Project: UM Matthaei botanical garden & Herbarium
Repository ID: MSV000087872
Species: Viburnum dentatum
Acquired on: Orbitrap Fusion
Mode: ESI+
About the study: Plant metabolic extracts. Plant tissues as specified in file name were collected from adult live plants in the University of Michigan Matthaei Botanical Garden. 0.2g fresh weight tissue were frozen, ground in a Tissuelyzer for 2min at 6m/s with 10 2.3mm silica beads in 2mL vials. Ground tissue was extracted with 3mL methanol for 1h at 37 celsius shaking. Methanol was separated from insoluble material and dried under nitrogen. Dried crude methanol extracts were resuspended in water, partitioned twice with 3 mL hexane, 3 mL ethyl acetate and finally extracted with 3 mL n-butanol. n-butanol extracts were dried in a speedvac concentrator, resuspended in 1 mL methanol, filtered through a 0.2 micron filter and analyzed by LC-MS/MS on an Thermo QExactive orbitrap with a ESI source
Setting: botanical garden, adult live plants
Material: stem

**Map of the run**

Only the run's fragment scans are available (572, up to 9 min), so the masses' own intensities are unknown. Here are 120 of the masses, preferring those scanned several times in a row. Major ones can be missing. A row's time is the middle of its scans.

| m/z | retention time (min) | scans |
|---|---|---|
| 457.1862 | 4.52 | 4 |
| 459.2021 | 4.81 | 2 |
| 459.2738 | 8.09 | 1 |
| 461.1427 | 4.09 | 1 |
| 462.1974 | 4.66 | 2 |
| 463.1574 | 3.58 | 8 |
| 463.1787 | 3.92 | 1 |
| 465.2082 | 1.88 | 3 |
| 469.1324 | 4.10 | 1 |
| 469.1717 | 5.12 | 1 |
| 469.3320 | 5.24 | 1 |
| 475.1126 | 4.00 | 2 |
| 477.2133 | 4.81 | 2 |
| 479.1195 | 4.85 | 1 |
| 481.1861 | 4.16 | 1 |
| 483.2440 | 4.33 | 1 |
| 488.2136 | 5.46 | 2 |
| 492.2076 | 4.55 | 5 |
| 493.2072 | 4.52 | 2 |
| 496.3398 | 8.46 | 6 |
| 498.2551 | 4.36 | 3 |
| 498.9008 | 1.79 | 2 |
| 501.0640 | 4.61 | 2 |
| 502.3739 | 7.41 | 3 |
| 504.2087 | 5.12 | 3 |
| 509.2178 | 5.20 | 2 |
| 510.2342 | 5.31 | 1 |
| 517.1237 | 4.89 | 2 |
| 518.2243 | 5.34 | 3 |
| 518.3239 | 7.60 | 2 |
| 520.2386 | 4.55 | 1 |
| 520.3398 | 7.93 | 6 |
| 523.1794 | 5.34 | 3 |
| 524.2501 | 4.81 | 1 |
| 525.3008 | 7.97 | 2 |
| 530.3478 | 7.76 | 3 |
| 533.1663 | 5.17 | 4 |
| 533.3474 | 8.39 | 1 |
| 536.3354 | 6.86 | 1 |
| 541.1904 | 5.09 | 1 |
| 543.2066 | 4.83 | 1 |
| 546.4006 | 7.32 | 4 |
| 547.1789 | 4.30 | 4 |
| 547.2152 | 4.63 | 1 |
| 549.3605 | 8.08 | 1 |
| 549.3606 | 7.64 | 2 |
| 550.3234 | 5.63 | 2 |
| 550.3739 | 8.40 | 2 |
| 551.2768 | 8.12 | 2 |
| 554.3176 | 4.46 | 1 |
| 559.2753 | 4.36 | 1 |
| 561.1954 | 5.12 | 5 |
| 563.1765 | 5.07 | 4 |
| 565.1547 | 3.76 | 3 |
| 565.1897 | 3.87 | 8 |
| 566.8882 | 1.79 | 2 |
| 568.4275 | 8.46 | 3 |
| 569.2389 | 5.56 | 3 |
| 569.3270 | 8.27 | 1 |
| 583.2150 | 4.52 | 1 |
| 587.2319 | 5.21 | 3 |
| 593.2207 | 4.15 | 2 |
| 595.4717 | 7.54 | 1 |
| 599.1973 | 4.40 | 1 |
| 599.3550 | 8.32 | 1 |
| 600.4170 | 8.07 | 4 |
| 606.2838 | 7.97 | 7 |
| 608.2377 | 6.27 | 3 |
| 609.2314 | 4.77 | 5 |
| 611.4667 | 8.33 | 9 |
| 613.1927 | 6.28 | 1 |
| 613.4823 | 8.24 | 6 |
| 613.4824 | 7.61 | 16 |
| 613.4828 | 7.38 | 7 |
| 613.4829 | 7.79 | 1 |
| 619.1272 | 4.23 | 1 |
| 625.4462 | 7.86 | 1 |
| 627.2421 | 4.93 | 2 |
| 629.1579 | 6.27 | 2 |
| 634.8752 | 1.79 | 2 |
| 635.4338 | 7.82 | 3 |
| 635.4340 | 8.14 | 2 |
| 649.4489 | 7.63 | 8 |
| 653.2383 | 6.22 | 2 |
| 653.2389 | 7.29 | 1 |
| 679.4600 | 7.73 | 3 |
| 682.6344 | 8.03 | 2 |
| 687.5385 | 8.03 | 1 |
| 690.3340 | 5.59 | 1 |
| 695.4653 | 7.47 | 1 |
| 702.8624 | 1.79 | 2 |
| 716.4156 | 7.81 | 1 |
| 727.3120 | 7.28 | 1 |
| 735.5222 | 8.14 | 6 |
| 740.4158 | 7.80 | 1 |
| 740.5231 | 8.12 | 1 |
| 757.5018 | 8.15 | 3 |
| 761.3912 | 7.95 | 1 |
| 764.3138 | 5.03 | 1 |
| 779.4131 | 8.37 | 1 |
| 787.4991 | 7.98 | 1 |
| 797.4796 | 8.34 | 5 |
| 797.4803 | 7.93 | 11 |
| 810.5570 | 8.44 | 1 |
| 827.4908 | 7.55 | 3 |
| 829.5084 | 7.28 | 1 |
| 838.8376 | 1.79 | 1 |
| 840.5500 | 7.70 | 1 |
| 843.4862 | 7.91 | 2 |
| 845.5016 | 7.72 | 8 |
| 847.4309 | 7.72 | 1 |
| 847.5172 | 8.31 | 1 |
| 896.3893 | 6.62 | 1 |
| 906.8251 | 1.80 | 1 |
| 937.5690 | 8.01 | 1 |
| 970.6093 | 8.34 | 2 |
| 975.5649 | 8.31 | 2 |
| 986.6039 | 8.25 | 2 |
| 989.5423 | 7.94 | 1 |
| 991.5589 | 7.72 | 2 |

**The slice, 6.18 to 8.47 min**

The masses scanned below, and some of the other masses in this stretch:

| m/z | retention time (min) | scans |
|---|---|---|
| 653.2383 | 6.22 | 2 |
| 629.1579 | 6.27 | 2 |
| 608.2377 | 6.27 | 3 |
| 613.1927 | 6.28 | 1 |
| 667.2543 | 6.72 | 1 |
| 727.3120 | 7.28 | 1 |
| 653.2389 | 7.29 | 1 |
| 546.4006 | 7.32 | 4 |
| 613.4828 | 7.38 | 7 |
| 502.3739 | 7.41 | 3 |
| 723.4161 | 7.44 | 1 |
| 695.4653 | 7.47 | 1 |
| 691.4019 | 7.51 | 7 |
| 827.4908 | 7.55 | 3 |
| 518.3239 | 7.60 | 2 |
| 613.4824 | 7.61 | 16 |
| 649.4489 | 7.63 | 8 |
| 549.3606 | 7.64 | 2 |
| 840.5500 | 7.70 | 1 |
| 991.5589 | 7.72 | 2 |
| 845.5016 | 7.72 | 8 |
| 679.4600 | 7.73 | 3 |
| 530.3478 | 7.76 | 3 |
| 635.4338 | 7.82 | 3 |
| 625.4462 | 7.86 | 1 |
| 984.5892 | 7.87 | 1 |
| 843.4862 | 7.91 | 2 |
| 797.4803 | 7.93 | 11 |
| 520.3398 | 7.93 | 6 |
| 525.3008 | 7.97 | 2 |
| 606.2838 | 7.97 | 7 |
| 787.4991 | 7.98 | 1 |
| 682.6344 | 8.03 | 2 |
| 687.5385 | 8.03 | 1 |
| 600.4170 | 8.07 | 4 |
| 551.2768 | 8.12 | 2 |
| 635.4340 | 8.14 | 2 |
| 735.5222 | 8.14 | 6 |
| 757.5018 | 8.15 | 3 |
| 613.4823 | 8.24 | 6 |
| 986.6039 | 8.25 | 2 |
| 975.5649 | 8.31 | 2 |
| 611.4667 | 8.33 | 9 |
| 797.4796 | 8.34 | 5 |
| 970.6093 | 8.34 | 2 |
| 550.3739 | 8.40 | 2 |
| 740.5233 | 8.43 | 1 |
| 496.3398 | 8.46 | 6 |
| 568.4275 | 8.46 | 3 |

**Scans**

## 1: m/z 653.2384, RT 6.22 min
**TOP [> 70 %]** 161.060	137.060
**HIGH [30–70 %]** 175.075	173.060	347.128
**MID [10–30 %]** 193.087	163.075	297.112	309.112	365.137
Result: Candidate ion formulas, none certain: C38H37O10+, score 0.52. Top candidate: [M+H]+ of C38H36O10. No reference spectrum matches.

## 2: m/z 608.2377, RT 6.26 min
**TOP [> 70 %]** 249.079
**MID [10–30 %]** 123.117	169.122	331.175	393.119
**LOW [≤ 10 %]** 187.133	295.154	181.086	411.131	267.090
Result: Tentative composition C33H35N3NaO7+. This ion alone may not settle the call.

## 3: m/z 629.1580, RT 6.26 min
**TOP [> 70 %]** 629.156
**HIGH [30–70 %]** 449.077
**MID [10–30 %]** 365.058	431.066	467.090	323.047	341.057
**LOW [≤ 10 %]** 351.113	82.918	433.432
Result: Candidate ion formulas, none certain: C23H33O20+, score 0.18. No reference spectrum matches.

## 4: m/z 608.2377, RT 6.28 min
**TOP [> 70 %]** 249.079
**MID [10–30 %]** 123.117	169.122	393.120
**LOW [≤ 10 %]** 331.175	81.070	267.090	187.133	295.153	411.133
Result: Tentative composition C33H35N3NaO7+. This ion alone may not settle the call.

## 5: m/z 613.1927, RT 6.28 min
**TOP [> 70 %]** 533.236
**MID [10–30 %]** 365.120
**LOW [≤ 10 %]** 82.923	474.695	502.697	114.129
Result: Tentative composition C29H34NaO13+. This ion alone may not settle the call. Some main peaks are unassigned, so the spectrum may be mixed.

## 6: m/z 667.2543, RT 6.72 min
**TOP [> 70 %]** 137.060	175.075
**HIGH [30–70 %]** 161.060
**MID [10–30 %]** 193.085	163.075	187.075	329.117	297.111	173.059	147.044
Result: Candidate ion formulas, none certain: C39H39O10+, score 0.47; C27H43N2O17+, score 0.12. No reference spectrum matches.

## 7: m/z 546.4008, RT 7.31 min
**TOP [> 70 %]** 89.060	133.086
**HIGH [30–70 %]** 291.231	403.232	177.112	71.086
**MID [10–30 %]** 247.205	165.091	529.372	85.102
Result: Tentatively CCCCCCCCCc1ccc(OCCOCCOCCOCCOCCOCCOCCO)cc1 or a related isomer (C29H52O8, [M+NH4]+). Likely class: Benzene and substituted derivatives.
Structure candidates for C29H52O8 [M+NH4]+, most likely first:
CCCCCCCCCc1ccc(OCCOCCOCCOCCOCCOCCOCCO)cc1: 0.22
CCCCCCC(C)(C)c1ccc(OCCOCCOCCOCCOCCOCCOCCO)cc1: 0.18
something else: 0.60

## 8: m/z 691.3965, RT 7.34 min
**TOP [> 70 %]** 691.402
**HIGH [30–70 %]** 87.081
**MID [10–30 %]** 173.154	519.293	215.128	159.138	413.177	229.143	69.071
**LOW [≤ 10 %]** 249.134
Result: Fragments with one fitting formula: 87.081 C5H11O+, 69.071 C5H9+. No confident formula. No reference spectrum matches.

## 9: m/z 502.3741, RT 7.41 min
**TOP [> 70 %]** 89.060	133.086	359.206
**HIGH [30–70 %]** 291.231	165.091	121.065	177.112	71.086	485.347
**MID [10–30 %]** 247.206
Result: The ion is C27H52NO7+.

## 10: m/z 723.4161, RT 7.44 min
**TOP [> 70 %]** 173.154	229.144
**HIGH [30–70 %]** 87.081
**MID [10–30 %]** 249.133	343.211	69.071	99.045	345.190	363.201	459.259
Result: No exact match. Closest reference: Hormonemate, CCC(C)C(O)C(=O)OC(C(=O)OC(C(=O)OC(C(=O)OC(C(=O)OCC(O)C(O)C(O)C(O)CO)C(C)CC)C(C)CC)C(C)CC)C(C)CC ([M+H]+ 753.4267), shifted by -30.0106 (-CH2O). So [M+H]+ of C35H62O15. The formula is firmer than the structure.

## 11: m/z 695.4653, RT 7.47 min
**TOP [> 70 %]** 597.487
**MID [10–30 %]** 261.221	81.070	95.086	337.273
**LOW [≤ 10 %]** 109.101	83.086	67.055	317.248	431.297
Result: Likely formula C39H67O8P ([M+H]+, ion C39H68O8P+).

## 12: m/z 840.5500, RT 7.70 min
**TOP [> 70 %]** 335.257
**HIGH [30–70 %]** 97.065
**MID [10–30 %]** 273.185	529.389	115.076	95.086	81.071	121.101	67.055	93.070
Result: Tentative composition C45H78NO13+. This ion alone may not settle the call.

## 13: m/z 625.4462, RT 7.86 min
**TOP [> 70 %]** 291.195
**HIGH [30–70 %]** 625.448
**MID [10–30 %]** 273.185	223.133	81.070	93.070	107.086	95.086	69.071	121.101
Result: Tentative composition C39H61O6+.

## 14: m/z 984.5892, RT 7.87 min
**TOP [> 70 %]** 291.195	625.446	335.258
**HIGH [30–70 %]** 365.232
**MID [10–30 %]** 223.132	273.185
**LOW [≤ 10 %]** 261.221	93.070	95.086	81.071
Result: Tentative composition C51H86NO17+. This ion alone may not settle the call.

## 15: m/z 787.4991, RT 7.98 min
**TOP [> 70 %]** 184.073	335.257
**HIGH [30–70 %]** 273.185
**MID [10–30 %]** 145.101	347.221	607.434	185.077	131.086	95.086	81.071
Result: Losses from the precursor: C6H12O6 to 607.434. Fragments with one fitting formula: 145.101 C11H13+, 131.086 C10H11+, 95.086 C7H11+, 81.071 C6H9+. No confident formula. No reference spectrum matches.

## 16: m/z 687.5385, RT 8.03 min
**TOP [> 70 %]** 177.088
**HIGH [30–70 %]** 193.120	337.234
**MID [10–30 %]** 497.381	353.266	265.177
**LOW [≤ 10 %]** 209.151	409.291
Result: Tentative composition C39H75O9+. This scan alone may not settle the call. Some main peaks are unassigned, so the spectrum may be mixed.

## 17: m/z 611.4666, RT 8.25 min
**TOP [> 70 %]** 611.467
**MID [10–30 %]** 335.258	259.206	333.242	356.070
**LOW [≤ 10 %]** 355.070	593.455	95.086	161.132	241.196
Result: The ion is C39H63O5+.

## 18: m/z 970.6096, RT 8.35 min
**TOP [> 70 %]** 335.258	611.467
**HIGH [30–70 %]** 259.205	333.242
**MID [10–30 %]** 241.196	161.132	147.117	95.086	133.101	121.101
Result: Fragments with one fitting formula: 161.132 C12H17+, 147.117 C11H15+, 133.101 C10H13+, 121.101 C9H13+, 95.086 C7H11+. No confident formula. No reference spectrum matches.

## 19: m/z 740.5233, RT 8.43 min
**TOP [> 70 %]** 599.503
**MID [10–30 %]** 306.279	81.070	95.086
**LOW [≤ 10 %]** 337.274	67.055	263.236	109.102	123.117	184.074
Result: The ion is C41H75NO8P+.

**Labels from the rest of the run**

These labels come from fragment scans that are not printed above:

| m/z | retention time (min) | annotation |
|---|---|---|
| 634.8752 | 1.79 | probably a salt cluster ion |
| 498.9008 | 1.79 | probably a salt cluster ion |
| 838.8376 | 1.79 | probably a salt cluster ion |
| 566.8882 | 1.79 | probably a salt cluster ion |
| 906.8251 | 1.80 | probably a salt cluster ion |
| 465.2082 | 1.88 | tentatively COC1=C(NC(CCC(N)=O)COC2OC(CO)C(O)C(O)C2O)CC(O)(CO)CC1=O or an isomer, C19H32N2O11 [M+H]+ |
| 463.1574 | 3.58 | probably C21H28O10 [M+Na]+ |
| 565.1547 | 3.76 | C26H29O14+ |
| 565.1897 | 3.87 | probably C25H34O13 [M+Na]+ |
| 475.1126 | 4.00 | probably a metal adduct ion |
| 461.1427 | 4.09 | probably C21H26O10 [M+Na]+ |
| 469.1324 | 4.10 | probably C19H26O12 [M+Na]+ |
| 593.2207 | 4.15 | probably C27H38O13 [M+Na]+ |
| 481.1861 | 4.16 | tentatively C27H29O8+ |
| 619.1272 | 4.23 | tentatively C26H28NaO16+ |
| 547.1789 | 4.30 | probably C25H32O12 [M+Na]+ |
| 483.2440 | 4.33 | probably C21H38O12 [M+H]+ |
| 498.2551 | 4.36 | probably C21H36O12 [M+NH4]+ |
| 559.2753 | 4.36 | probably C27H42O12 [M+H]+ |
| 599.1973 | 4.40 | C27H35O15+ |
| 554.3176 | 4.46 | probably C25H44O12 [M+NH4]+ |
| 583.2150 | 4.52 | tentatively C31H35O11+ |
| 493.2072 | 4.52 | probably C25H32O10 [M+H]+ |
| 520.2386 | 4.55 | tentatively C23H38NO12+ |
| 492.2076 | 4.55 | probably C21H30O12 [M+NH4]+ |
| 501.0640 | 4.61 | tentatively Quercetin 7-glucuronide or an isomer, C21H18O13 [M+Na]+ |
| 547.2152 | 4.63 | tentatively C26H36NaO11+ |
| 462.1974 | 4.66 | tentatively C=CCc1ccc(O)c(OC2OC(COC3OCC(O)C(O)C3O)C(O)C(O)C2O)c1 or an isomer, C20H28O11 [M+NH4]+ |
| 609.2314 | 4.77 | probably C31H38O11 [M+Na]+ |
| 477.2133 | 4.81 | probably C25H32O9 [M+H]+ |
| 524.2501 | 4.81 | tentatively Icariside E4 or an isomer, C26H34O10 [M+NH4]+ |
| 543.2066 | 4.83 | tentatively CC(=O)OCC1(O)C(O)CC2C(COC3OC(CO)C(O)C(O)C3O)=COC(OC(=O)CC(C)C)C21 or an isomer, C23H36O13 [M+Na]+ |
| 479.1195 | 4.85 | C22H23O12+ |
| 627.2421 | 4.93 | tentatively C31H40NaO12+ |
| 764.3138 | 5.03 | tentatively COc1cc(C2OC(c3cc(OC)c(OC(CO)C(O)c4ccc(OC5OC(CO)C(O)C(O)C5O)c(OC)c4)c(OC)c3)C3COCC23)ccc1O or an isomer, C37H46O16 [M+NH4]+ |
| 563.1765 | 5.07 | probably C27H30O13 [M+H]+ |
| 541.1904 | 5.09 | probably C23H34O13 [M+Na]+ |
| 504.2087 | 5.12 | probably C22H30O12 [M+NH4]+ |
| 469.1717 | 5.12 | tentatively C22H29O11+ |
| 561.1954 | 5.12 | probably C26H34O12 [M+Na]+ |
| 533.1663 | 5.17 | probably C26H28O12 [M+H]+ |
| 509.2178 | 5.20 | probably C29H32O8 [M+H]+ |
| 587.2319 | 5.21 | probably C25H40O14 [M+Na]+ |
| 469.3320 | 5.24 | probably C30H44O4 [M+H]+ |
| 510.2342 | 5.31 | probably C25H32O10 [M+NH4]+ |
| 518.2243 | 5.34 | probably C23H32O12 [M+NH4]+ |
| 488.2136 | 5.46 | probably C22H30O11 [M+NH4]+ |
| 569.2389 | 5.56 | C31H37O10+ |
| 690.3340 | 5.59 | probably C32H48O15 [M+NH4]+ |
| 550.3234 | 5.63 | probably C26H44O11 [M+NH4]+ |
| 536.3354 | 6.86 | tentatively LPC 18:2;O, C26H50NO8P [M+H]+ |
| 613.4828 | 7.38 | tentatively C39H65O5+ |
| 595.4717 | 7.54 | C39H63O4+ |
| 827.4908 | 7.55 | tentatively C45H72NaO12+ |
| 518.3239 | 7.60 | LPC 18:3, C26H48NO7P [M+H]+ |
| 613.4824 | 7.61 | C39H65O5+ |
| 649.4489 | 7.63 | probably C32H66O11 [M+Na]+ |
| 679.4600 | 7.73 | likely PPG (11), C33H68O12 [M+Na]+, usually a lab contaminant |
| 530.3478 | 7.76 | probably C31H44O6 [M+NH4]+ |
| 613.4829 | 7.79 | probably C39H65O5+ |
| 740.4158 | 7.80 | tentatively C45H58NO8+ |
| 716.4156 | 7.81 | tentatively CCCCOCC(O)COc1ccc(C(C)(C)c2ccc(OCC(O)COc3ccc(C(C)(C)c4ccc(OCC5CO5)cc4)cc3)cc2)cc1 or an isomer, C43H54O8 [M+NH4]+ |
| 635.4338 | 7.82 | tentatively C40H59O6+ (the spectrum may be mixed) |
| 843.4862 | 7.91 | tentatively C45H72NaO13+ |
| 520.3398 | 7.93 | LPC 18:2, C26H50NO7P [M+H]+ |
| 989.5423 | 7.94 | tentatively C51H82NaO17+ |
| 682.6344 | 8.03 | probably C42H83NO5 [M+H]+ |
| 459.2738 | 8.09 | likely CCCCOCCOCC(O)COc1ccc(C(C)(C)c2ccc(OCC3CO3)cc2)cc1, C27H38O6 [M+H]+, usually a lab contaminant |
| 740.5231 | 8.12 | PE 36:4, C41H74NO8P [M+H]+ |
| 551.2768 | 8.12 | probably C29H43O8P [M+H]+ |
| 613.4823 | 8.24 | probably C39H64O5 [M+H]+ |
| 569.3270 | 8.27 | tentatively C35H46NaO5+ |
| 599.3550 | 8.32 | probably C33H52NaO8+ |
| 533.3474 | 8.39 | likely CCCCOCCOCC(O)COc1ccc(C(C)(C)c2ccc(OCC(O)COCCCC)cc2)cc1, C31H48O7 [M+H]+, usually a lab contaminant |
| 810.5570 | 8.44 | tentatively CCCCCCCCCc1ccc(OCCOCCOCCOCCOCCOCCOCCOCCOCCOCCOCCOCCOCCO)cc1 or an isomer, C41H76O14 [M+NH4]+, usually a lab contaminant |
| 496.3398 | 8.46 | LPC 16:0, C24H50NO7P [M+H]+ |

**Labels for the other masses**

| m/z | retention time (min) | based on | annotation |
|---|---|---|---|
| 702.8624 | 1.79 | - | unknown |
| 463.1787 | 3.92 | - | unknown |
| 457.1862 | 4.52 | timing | probably [M+H-2H2O]+ of the molecule that gives 493.2072 (C25H32O10) |
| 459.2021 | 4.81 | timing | probably [M+H-H2O]+ of the molecule that gives 477.2133 (C25H32O9) |
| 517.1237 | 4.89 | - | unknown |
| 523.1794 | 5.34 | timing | probably [M+Na]+ of the molecule that gives 518.2243 (C23H32O12) |
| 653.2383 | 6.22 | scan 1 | unknown |
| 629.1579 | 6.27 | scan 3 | unknown |
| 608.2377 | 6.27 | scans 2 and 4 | tentatively C33H35N3NaO7+ |
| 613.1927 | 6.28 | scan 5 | tentatively C29H34NaO13+ (the spectrum may be mixed) |
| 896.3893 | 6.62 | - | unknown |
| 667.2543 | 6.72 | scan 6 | unknown |
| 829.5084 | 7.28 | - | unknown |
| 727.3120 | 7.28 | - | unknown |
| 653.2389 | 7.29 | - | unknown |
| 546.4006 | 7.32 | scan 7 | tentatively CCCCCCCCCc1ccc(OCCOCCOCCOCCOCCOCCOCCO)cc1 or an isomer, C29H52O8 [M+NH4]+, usually a lab contaminant |
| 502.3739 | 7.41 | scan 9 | C27H52NO7+ |
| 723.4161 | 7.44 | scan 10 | probably C35H62O15 [M+H]+ |
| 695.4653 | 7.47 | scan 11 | probably C39H67O8P [M+H]+ |
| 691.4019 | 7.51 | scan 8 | unknown |
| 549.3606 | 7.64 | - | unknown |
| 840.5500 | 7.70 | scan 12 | tentatively C45H78NO13+ |
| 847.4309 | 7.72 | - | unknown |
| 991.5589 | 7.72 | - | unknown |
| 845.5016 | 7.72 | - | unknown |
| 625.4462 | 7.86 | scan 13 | tentatively C39H61O6+ |
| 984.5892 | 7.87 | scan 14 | tentatively C51H86NO17+ |
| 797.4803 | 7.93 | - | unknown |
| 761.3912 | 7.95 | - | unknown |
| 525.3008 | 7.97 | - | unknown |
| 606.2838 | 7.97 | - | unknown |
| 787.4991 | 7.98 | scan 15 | unknown |
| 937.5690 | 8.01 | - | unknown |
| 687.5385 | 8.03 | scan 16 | tentatively C39H75O9+ (the spectrum may be mixed) |
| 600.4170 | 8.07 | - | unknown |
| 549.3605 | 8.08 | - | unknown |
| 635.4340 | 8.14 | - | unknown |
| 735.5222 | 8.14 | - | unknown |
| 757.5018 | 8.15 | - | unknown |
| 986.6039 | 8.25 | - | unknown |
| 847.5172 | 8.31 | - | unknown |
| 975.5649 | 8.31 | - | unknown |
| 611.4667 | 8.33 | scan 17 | C39H63O5+ |
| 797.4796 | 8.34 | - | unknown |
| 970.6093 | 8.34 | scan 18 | unknown |
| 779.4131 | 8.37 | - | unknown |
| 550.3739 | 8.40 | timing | probably [M+NH4]+ of the molecule that gives 533.3474 (C31H48O7), usually a lab contaminant |
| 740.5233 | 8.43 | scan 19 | C41H75NO8P+ |
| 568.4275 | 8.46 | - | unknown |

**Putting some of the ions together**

- At 4.52 min, 2 masses probably come from one molecule, C25H32O10: 493.2072 [M+H]+ and 457.1862 [M+H-2H2O]+.
- At 4.81 min, 2 masses probably come from one molecule, C25H32O9: 477.2133 [M+H]+ and 459.2021 [M+H-H2O]+.
- At 5.34 min, 2 masses probably come from one molecule, C23H32O12: 518.2243 [M+NH4]+ and 523.1794 [M+Na]+.
- At 8.39 min, 2 masses probably come from one molecule, likely CCCCOCCOCC(O)COc1ccc(C(C)(C)c2ccc(OCC(O)COCCCC)cc2)cc1 (C31H48O7), usually a lab contaminant: 533.3474 [M+H]+ and 550.3739 [M+NH4]+.